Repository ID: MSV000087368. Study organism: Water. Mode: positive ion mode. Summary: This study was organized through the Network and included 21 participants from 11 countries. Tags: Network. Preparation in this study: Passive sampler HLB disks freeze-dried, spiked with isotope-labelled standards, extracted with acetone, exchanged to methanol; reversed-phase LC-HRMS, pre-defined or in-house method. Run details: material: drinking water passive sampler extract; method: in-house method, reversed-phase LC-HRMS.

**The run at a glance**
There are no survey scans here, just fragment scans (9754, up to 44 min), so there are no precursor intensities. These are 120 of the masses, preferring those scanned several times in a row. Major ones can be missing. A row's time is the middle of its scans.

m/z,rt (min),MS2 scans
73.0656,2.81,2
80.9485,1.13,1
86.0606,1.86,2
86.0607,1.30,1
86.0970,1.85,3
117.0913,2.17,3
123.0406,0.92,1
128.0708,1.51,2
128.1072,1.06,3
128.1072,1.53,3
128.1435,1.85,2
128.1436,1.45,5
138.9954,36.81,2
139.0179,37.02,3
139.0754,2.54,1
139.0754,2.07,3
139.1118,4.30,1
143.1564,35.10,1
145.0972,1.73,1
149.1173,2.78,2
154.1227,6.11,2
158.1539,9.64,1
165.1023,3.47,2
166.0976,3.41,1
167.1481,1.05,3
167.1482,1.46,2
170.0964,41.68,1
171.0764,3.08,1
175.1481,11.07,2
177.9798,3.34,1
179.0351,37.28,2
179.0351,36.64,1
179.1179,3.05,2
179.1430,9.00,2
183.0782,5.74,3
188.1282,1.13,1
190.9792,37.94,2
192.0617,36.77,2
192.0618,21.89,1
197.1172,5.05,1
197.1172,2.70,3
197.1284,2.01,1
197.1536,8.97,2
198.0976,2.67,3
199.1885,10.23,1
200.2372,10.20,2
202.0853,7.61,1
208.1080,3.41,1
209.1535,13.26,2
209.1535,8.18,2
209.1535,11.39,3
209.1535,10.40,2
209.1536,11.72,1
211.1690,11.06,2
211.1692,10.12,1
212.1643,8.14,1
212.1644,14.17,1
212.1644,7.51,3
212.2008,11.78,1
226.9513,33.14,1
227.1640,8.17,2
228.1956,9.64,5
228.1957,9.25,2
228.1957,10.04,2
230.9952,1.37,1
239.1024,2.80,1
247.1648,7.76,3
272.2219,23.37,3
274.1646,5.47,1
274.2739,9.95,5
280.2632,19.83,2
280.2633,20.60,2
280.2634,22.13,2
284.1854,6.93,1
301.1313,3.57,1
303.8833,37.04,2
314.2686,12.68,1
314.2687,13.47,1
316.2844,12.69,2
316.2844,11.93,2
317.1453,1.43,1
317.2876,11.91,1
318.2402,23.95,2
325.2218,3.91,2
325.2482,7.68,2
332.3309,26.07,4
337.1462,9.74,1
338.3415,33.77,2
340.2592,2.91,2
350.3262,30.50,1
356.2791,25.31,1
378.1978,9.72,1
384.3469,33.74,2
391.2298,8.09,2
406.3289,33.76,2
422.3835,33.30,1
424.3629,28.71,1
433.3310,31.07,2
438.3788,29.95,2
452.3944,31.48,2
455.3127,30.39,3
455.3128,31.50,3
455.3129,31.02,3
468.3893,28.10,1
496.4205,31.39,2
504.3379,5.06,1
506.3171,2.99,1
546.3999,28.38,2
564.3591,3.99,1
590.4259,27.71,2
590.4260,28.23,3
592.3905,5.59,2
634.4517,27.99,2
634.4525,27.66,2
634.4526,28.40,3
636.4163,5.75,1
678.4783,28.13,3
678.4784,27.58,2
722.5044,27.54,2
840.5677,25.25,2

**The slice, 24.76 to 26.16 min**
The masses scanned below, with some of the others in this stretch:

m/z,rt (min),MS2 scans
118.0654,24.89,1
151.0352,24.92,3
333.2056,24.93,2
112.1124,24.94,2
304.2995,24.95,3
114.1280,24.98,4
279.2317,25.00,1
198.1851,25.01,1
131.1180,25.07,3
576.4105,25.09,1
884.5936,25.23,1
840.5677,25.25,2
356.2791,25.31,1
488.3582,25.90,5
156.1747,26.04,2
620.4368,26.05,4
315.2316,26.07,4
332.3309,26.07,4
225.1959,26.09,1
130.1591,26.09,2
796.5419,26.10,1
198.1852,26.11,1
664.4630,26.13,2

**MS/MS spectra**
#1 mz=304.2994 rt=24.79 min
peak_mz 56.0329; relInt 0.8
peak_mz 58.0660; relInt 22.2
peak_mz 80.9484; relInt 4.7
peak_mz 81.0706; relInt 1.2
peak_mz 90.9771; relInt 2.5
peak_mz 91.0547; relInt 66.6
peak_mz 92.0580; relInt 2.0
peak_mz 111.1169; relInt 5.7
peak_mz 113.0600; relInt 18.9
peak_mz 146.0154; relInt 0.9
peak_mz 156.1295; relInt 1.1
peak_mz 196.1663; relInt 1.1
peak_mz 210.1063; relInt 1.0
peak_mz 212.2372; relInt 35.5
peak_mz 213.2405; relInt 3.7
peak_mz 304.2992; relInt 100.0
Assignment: Tentatively Benzododecinium, CCCCCCCCCCCC[N+](C)(C)Cc1ccccc1 or a related isomer (C21H38N, [M]+).
Peak assignments: 304.2992 precursor; 212.2372 C14H30N+; 111.1169 C8H15+; 91.0547 C7H7+; 58.0660 C3H8N+

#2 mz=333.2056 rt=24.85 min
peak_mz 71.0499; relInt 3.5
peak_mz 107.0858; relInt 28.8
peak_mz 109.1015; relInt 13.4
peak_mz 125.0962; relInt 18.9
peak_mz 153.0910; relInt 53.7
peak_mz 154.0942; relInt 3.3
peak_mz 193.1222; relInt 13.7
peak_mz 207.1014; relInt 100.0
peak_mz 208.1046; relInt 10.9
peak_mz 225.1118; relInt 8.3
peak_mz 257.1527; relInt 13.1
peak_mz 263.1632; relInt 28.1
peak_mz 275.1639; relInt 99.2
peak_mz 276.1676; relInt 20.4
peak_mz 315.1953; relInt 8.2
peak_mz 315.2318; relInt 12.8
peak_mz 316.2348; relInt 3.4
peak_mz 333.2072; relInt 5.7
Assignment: Tentatively Cannabichromanon, CCCCCc1cc(O)c2c(c1)OC(C)(C)C(CCC(C)=O)C2=O or a related isomer (C20H28O4, [M+H]+).
Peak assignments: 333.2072 precursor; 315.1953 C20H27O3+; 275.1639 C17H23O3+; 263.1632 C16H23O3+; 257.1527 C17H21O2+; 225.1118 C12H17O4+; 207.1014 C12H15O3+; 193.1222 C12H17O2+; 153.0910 C9H13O2+; 125.0962 C8H13O+; 109.1015 C8H13+; 107.0858 C8H11+
Candidates for C20H28O4 [M+H]+, with the chance of each: Cannabichromanon, CCCCCc1cc(O)c2c(c1)OC(C)(C)C(CCC(C)=O)C2=O: 0.47; something else: 0.53

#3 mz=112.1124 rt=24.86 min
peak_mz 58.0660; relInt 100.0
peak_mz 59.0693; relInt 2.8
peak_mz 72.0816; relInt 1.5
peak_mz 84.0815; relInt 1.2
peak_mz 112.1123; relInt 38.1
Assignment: Tentative composition C7H14N+. This spectrum alone may not be enough to confirm it.
Peak assignments: 112.1123 precursor; 58.0660 C3H8N+
Candidates for C7H14N [M]+, with the chance of each: 1,1-dimethyl-3,6-dihydro-2H-pyridin-1-ium, C[N+]1(C)CC=CCC1: 0.22; something else: 0.78

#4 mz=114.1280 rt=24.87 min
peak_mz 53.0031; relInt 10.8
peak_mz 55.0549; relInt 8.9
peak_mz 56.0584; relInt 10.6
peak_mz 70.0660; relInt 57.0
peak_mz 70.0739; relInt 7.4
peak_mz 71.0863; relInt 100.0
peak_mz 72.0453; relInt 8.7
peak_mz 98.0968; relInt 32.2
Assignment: Tentative composition C7H16N+.
Peak assignments: 98.0968 C6H12N+; 71.0863 C5H11+; 70.0660 C4H8N+; 55.0549 C4H7+

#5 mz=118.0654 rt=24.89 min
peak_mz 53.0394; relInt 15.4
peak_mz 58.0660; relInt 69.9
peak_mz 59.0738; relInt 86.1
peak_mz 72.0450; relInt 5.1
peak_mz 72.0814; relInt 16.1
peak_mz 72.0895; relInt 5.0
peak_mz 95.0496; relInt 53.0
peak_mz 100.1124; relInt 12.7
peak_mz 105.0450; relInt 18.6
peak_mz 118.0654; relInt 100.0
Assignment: Tentative composition C8H8N+. This spectrum alone may not be enough to confirm it.

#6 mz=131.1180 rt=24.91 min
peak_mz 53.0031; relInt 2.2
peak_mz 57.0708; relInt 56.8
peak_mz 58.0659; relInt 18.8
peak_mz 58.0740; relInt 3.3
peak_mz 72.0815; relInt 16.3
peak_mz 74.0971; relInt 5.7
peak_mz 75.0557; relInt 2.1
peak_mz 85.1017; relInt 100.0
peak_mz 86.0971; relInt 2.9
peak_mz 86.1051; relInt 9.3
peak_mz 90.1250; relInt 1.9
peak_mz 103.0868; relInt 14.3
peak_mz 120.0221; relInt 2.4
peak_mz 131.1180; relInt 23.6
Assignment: Likely formula C6H14N2O ([M+H]+, ion C6H15N2O+).
Peak assignments: 131.1180 precursor; 103.0868 C4H11N2O+; 74.0971 C4H12N+; 72.0815 C4H10N+; 58.0659 C3H8N+; 57.0708 C4H9+
Candidates for C6H14N2O [M+H]+, with the chance of each: N-butyl-N-ethylnitrous amide, CCCCN(CC)N=O: 0.31; something else: 0.69

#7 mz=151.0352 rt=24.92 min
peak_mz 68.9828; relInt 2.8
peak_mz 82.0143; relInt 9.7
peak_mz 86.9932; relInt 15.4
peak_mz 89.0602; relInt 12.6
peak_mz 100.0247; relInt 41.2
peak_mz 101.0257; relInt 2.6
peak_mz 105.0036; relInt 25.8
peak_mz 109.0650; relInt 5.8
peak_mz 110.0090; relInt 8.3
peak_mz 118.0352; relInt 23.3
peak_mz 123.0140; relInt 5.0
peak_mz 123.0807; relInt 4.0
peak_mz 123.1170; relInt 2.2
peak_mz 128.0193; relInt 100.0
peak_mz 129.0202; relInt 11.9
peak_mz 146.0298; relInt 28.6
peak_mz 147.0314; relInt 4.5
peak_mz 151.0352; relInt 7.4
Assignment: Probably not a sample metabolite as such: magnesium adduct ion, MgC5H7N2O2+.

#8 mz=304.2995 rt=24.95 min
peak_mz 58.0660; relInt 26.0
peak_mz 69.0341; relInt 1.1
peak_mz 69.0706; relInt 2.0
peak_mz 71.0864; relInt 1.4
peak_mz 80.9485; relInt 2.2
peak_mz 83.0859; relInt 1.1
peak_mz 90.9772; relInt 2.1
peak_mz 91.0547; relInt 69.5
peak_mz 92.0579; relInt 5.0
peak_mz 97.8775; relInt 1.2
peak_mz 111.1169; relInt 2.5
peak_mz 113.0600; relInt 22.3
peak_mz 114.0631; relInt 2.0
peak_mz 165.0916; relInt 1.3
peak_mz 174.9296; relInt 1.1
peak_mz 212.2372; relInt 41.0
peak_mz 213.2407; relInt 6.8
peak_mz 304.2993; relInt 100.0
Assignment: Tentatively Benzododecinium, CCCCCCCCCCCC[N+](C)(C)Cc1ccccc1 or a related isomer (C21H38N, [M]+).
Peak assignments: 304.2993 precursor; 212.2372 C14H30N+; 91.0547 C7H7+; 58.0660 C3H8N+

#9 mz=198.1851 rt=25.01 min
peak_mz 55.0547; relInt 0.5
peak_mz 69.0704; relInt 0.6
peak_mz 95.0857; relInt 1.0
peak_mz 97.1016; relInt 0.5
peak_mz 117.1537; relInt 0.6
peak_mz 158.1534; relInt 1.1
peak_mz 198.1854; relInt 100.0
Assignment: Likely formula C12H23NO ([M+H]+, ion C12H24NO+).
Peak assignments: 198.1854 precursor; 158.1534 C9H20NO+; 97.1016 C7H13+; 95.0857 C7H11+; 69.0704 C5H9+; 55.0547 C4H7+
Candidates, with the chance of each: 12-Aminododecanoic acid, NCCCCCCCCCCCC(=O)O as [M+H-H2O]+: 0.05; 4-(2,2,3-trimethylcyclopentyl)butanamide, CC1CCC(CCCC(N)=O)C1(C)C as [M+H]+: 0.04; N-(1,3,3,5,5-pentamethylcyclohexyl)formamide, CC1(C)CC(C)(C)CC(C)(NC=O)C1 as [M+H]+ (in silico): 0.03; something else: 0.88

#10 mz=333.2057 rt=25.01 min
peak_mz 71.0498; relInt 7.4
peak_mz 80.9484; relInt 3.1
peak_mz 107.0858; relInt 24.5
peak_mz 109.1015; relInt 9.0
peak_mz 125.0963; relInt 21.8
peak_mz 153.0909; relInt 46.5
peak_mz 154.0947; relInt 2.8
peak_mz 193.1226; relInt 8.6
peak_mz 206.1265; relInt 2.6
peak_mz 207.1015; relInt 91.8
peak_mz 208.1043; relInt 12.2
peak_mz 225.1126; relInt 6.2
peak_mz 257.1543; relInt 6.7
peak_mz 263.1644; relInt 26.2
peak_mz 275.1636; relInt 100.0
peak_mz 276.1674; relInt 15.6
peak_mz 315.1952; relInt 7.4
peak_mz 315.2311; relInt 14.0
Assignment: Tentatively Cannabichromanon, CCCCCc1cc(O)c2c(c1)OC(C)(C)C(CCC(C)=O)C2=O or a related isomer (C20H28O4, [M+H]+).
Peak assignments: 315.1952 C20H27O3+; 275.1636 C17H23O3+; 263.1644 C16H23O3+; 257.1543 C17H21O2+; 225.1126 C12H17O4+; 207.1015 C12H15O3+; 193.1226 C12H17O2+; 153.0909 C9H13O2+; 125.0963 C8H13O+; 109.1015 C8H13+; 107.0858 C8H11+; 71.0498 C4H7O+
Candidates for C20H28O4 [M+H]+, with the chance of each: Cannabichromanon, CCCCCc1cc(O)c2c(c1)OC(C)(C)C(CCC(C)=O)C2=O: 0.47; something else: 0.53

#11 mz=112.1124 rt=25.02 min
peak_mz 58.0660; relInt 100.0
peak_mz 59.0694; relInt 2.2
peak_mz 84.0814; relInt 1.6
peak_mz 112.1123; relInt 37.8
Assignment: Tentative composition C7H14N+. This spectrum alone may not be enough to confirm it.
Peak assignments: 112.1123 precursor; 58.0660 C3H8N+
Candidates for C7H14N [M]+, with the chance of each: 1,1-dimethyl-3,6-dihydro-2H-pyridin-1-ium, C[N+]1(C)CC=CCC1: 0.22; something else: 0.78

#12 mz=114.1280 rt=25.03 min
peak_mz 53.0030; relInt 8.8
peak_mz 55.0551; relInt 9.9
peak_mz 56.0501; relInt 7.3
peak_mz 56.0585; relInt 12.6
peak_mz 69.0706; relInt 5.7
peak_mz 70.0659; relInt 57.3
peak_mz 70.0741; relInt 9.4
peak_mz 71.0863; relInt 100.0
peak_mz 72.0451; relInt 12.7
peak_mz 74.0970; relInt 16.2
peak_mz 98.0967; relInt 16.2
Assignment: Tentative composition C7H16N+.
Peak assignments: 98.0967 C6H12N+; 74.0970 C4H12N+; 71.0863 C5H11+; 70.0659 C4H8N+; 69.0706 C5H9+; 56.0501 C3H6N+; 55.0551 C4H7+

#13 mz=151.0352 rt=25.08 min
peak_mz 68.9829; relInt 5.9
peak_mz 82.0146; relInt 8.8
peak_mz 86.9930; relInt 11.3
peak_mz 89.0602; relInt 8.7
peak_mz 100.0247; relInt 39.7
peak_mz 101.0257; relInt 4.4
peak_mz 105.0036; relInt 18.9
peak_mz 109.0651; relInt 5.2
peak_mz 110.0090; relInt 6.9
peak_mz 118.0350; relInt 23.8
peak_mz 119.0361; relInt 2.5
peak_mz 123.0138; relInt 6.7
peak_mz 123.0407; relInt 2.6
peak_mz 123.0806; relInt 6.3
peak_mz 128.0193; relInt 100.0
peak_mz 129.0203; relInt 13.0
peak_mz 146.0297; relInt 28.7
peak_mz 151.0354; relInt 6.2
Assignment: Probably not a sample metabolite as such: magnesium adduct ion, MgC5H7N2O2+.

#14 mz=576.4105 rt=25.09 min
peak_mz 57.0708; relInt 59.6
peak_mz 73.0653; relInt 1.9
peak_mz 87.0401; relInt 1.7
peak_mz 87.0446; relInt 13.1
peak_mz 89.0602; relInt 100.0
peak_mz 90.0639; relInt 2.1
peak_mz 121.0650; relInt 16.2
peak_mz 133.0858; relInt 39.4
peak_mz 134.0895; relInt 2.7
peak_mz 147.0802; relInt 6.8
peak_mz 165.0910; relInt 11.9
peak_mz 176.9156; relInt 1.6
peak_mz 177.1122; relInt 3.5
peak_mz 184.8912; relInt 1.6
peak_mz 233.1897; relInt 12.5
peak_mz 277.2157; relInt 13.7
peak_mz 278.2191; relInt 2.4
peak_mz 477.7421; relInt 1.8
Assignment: [M+NH4]+ of C30H54O9, probably Anapoe-X-114, CC(C)(C)CC(C)(C)c1ccc(OCCOCCOCCOCCOCCOCCOCCOCCO)cc1.
Peak assignments: 277.2157 C18H29O2+ (*CCOCCOc1ccc(C(C)(C)CC(C)(C)C)cc1); 233.1897 C16H25O+ (*CCOc1ccc(C(C)(C)CC(C)(C)C)cc1); 165.0910 C10H13O2+; 147.0802 C10H11O+; 133.0858 C6H13O3+ (*CCOCCOCCO); 121.0650 C8H9O+; 89.0602 C4H9O2+ (*CCOCCO); 87.0446 C4H7O2+; 57.0708 C4H9+ (*C(C)(C)C)
Candidates for C30H54O9 [M+NH4]+, with the chance of each: Anapoe-X-114, CC(C)(C)CC(C)(C)c1ccc(OCCOCCOCCOCCOCCOCCOCCOCCO)cc1: 0.71; something else: 0.29

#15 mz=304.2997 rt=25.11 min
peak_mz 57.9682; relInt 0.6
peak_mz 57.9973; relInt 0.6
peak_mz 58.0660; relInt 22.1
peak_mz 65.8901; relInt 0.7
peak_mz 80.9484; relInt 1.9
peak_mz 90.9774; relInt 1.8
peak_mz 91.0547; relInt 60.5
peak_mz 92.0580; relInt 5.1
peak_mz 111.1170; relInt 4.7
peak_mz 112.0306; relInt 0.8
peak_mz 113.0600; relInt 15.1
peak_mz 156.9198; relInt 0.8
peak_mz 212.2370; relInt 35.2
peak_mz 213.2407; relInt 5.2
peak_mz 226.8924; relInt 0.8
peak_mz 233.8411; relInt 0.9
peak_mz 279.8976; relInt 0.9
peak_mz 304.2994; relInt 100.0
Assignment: [M]+ of C21H38N: Benzododecinium, CCCCCCCCCCCC[N+](C)(C)Cc1ccccc1, or an isomer much like it. This scan alone may not settle the call.
Peak assignments: 304.2994 precursor; 212.2370 C14H30N+; 111.1170 C8H15+; 91.0547 C7H7+; 58.0660 C3H8N+

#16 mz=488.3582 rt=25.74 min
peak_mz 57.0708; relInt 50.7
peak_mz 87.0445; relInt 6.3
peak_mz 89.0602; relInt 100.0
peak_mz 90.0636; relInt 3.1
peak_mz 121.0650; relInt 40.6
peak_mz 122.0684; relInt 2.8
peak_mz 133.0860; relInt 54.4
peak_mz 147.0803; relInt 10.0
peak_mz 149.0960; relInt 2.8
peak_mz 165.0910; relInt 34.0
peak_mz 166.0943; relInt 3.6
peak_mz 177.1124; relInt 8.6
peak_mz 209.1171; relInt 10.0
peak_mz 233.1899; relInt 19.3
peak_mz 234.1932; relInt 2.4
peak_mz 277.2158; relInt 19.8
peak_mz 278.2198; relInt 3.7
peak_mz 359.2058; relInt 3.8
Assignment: [M+NH4]+ of C26H46O7, probably CC(C)(C)CC(C)(C)c1ccc(OCCOCCOCCOCCOCCOCCO)cc1.
Peak assignments: 233.1899 C16H25O+ (*CCOc1ccc(C(C)(C)CC(C)(C)C)cc1); 209.1171 C12H17O3+; 165.0910 C10H13O2+; 147.0803 C10H11O+; 121.0650 C8H9O+; 87.0445 C4H7O2+; 57.0708 C4H9+ (*C(C)(C)C)
Candidates for C26H46O7 [M+NH4]+, with the chance of each: CC(C)(C)CC(C)(C)c1ccc(OCCOCCOCCOCCOCCOCCO)cc1: 0.77; something else: 0.23

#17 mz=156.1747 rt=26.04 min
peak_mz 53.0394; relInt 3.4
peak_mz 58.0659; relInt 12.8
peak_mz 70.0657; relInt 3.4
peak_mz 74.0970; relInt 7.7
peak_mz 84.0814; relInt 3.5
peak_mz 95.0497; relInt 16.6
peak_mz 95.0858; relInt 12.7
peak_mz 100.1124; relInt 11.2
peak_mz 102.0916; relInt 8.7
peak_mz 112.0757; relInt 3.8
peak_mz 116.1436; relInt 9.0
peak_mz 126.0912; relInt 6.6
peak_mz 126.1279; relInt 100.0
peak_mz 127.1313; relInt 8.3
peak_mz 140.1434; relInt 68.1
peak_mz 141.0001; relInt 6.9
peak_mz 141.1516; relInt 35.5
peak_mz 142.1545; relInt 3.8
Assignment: The ion is C10H22N+.
Peak assignments: 140.1434 C9H18N+; 126.1279 C8H16N+; 116.1436 C7H18N+; 100.1124 C6H14N+; 74.0970 C4H12N+; 58.0659 C3H8N+

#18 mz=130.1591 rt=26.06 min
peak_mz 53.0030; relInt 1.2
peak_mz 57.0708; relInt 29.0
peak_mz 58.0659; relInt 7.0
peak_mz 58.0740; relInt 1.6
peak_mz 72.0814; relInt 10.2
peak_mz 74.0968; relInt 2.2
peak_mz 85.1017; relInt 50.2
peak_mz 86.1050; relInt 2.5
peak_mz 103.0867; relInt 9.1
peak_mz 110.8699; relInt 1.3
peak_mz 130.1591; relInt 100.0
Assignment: The ion is C8H20N+. May be an in-source fragment.
Peak assignments: 130.1591 precursor; 85.1017 C6H13+; 74.0968 C4H12N+; 72.0814 C4H10N+; 58.0659 C3H8N+; 57.0708 C4H9+

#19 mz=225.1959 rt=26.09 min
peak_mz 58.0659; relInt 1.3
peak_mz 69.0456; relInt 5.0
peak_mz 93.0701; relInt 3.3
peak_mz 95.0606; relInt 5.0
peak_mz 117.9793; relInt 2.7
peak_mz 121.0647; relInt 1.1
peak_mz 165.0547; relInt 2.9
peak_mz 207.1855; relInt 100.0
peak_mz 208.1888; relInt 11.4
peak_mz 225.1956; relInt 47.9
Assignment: Likely formula C13H24N2O ([M+H]+, ion C13H25N2O+).
Peak assignments: 225.1956 precursor; 207.1855 C13H23N2+; 95.0606 C5H7N2+; 69.0456 C3H5N2+
Candidates for C13H24N2O [M+H]+, with the chance of each: 1-(1H-imidazol-2-yl)decan-1-ol, CCCCCCCCCC(O)c1ncc[nH]1: 0.36; 1-(1H-imidazol-2-yl)decan-2-ol, CCCCCCCCC(O)Cc1ncc[nH]1: 0.12; CCCCCCCCCC(O)c1cnc[nH]1 (in silico): 0.04; something else: 0.48

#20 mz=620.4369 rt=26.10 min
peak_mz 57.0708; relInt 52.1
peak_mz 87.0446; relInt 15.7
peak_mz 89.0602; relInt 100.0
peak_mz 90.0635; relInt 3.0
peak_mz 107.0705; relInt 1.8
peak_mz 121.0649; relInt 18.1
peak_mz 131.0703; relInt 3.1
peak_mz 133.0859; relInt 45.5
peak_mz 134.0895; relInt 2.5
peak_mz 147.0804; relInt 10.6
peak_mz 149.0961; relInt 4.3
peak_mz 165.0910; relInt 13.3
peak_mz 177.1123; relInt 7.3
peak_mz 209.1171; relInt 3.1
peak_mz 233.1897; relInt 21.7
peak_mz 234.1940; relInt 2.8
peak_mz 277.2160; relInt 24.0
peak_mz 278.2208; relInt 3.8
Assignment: Likely formula C32H58O10 ([M+NH4]+, ion C32H62NO10+).
Peak assignments: 277.2160 C18H29O2+; 233.1897 C16H25O+; 177.1123 C8H17O4+; 165.0910 C10H13O2+; 149.0961 C10H13O+; 147.0804 C10H11O+; 133.0859 C6H13O3+; 121.0649 C8H9O+; 89.0602 C4H9O2+; 87.0446 C4H7O2+; 57.0708 C4H9+
Candidates for C32H58O10 [M+NH4]+, with the chance of each: Igepal CA, CC(C)(C)CC(C)(C)c1ccc(OCCOCCOCCOCCOCCOCCOCCOCCOCCO)cc1: 0.48; CCCCCCCCc1ccc(OCCOCCOCCOCCOCCOCCOCCOCCOCCO)cc1: 0.10; something else: 0.42

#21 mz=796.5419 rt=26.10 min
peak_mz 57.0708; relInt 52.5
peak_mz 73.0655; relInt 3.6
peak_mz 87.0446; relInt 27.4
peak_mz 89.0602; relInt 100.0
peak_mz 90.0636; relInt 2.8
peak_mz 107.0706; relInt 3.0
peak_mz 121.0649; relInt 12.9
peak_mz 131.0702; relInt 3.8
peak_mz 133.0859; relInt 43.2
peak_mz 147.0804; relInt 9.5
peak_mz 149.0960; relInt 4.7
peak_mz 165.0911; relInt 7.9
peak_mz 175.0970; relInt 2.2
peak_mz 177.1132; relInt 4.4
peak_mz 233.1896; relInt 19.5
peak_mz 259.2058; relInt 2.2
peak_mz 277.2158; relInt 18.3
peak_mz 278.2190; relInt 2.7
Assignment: Likely formula C40H74O14 ([M+NH4]+, ion C40H78NO14+). Class: Benzene and substituted derivatives.
Peak assignments: 277.2158 C18H29O2+; 233.1896 C16H25O+; 165.0911 C10H13O2+; 149.0960 C10H13O+; 147.0804 C10H11O+; 133.0859 C6H13O3+; 121.0649 C8H9O+; 89.0602 C4H9O2+; 87.0446 C4H7O2+; 57.0708 C4H9+
Candidates for C40H74O14 [M+NH4]+, with the chance of each: Triton X-100.13, CC(C)(C)CC(C)(C)c1ccc(OCCOCCOCCOCCOCCOCCOCCOCCOCCOCCOCCOCCOCCO)cc1: 0.48; CCCCCCCCc1ccc(OCCOCCOCCOCCOCCOCCOCCOCCOCCOCCOCCOCCOCCO)cc1: 0.15; something else: 0.37

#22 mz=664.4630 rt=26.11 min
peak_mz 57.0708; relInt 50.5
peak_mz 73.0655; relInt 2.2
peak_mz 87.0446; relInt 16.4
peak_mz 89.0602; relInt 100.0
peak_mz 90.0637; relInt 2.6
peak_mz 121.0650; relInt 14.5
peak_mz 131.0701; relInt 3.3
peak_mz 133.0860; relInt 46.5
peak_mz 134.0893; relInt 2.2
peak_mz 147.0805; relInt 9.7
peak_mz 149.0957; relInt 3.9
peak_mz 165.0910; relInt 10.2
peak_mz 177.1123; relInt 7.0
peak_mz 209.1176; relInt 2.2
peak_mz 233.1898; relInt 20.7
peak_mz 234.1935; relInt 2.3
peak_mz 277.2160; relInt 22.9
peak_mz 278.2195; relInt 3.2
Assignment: Likely formula C34H62O11 ([M+NH4]+, ion C34H66NO11+).
Peak assignments: 277.2160 C18H29O2+; 233.1898 C16H25O+; 177.1123 C8H17O4+; 165.0910 C10H13O2+; 147.0805 C10H11O+; 133.0860 C6H13O3+; 121.0650 C8H9O+; 89.0602 C4H9O2+; 87.0446 C4H7O2+; 57.0708 C4H9+
Candidates for C34H62O11 [M+NH4]+, with the chance of each: Oxtoxynol-10, CC(C)(C)CC(C)(C)c1ccc(OCCOCCOCCOCCOCCOCCOCCOCCOCCOCCO)cc1: 0.48; CCCCCCCCc1ccc(OCCOCCOCCOCCOCCOCCOCCOCCOCCOCCO)cc1: 0.10; something else: 0.42

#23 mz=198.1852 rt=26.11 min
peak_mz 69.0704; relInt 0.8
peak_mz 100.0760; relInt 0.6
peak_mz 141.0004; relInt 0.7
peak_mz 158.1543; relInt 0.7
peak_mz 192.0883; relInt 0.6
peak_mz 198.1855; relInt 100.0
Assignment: Likely formula C12H23NO ([M+H]+, ion C12H24NO+).
Peak assignments: 198.1855 precursor; 158.1543 C9H20NO+; 100.0760 C5H10NO+; 69.0704 C5H9+
Candidates for C12H23NO [M+H]+, with the chance of each: Azacyclotridecan-2-one, O=C1CCCCCCCCCCCN1: 0.26; 4-oct-7-enylmorpholine, C=CCCCCCCN1CCOCC1: 0.14; something else: 0.60

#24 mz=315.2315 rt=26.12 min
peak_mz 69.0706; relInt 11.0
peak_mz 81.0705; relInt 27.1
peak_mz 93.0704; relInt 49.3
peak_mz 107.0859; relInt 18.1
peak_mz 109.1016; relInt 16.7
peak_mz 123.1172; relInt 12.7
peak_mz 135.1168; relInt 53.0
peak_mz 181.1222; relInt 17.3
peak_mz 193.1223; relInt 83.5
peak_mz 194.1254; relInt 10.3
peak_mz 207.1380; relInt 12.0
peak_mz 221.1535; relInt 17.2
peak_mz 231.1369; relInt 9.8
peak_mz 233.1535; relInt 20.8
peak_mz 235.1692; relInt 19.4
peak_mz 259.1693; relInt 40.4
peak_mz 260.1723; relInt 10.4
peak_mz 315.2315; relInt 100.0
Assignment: Likely formula C21H30O2 ([M+H]+, ion C21H31O2+).
Peak assignments: 315.2315 precursor; 259.1693 C17H23O2+; 235.1692 C15H23O2+; 233.1535 C15H21O2+; 221.1535 C14H21O2+; 207.1380 C13H19O2+; 193.1223 C12H17O2+; 181.1222 C11H17O2+; 135.1168 C10H15+; 123.1172 C9H15+; 109.1016 C8H13+; 107.0859 C8H11+; 93.0704 C7H9+; 81.0705 C6H9+; 69.0706 C5H9+
Candidates for C21H30O2 [M+H]+, with the chance of each: delta9-Tetrahydrocannabinol, CCCCCc1cc(O)c2c(c1)OC(C)(C)C1CCC(C)=CC21: 0.21; Cannabidiol, C=C(C)C1CCC(C)=CC1c1c(O)cc(CCCCC)cc1O: 0.19; Isotetrahydrocannabinol, C=C(C)C1CCC2(C)CC1c1c(O)cc(CCCCC)cc1O2: 0.04; C=C(C)C1CCC=C(C)C1c1c(O)cc(CCCCC)cc1O: 0.04; CC=CC1CCC(C)=CC1c1c(O)cc(CCCCC)cc1O: 0.04; something else: 0.48

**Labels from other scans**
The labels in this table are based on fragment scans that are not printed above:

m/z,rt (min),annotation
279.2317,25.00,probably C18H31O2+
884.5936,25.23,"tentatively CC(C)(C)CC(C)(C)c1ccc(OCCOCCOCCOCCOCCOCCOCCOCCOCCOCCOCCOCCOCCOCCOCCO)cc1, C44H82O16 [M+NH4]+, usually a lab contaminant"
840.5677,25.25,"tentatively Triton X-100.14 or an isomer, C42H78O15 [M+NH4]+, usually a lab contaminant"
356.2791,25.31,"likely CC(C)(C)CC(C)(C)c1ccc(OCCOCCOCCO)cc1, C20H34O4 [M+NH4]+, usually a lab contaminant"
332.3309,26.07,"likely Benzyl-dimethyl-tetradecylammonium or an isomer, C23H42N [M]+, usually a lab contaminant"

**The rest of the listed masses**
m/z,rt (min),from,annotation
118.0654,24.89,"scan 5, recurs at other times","tentatively C8H8N+ (perhaps background, or a peak's tail)"
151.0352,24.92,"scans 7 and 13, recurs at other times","probably a magnesium adduct ion (perhaps background, or a peak's tail)"
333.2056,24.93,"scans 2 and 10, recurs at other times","tentatively Cannabichromanon or an isomer, C20H28O4 [M+H]+ (perhaps background, or a peak's tail)"
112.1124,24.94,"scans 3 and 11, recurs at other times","tentatively C7H14N+ (perhaps background, or a peak's tail)"
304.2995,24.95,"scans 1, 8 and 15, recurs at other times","likely Benzododecinium or an isomer, C21H38N [M]+, usually a lab contaminant (perhaps background, or a peak's tail)"
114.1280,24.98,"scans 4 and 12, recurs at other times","tentatively C7H16N+ (perhaps background, or a peak's tail)"
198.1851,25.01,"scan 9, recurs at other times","probably C12H23NO [M+H]+ (perhaps background, or a peak's tail)"
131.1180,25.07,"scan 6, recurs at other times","probably C6H14N2O [M+H]+ (perhaps background, or a peak's tail)"
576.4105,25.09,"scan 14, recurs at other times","likely Anapoe-X-114, C30H54O9 [M+NH4]+, usually a lab contaminant (perhaps background, or a peak's tail)"
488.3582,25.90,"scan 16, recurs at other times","likely CC(C)(C)CC(C)(C)c1ccc(OCCOCCOCCOCCOCCOCCO)cc1, C26H46O7 [M+NH4]+, usually a lab contaminant (perhaps background, or a peak's tail)"
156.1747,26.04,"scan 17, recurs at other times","C10H22N+ (perhaps background, or a peak's tail)"
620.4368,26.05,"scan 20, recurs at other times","probably C32H58O10 [M+NH4]+ (perhaps background, or a peak's tail)"
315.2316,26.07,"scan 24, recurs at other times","probably C21H30O2 [M+H]+ (perhaps background, or a peak's tail)"
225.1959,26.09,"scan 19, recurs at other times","probably C13H24N2O [M+H]+ (perhaps background, or a peak's tail)"
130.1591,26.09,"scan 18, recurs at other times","C8H20N+ (perhaps background, or a peak's tail)"
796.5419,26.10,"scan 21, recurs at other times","probably C40H74O14 [M+NH4]+ (perhaps background, or a peak's tail)"
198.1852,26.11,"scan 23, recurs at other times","probably C12H23NO [M+H]+ (perhaps background, or a peak's tail)"
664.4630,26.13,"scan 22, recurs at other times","probably C34H62O11 [M+NH4]+ (perhaps background, or a peak's tail)"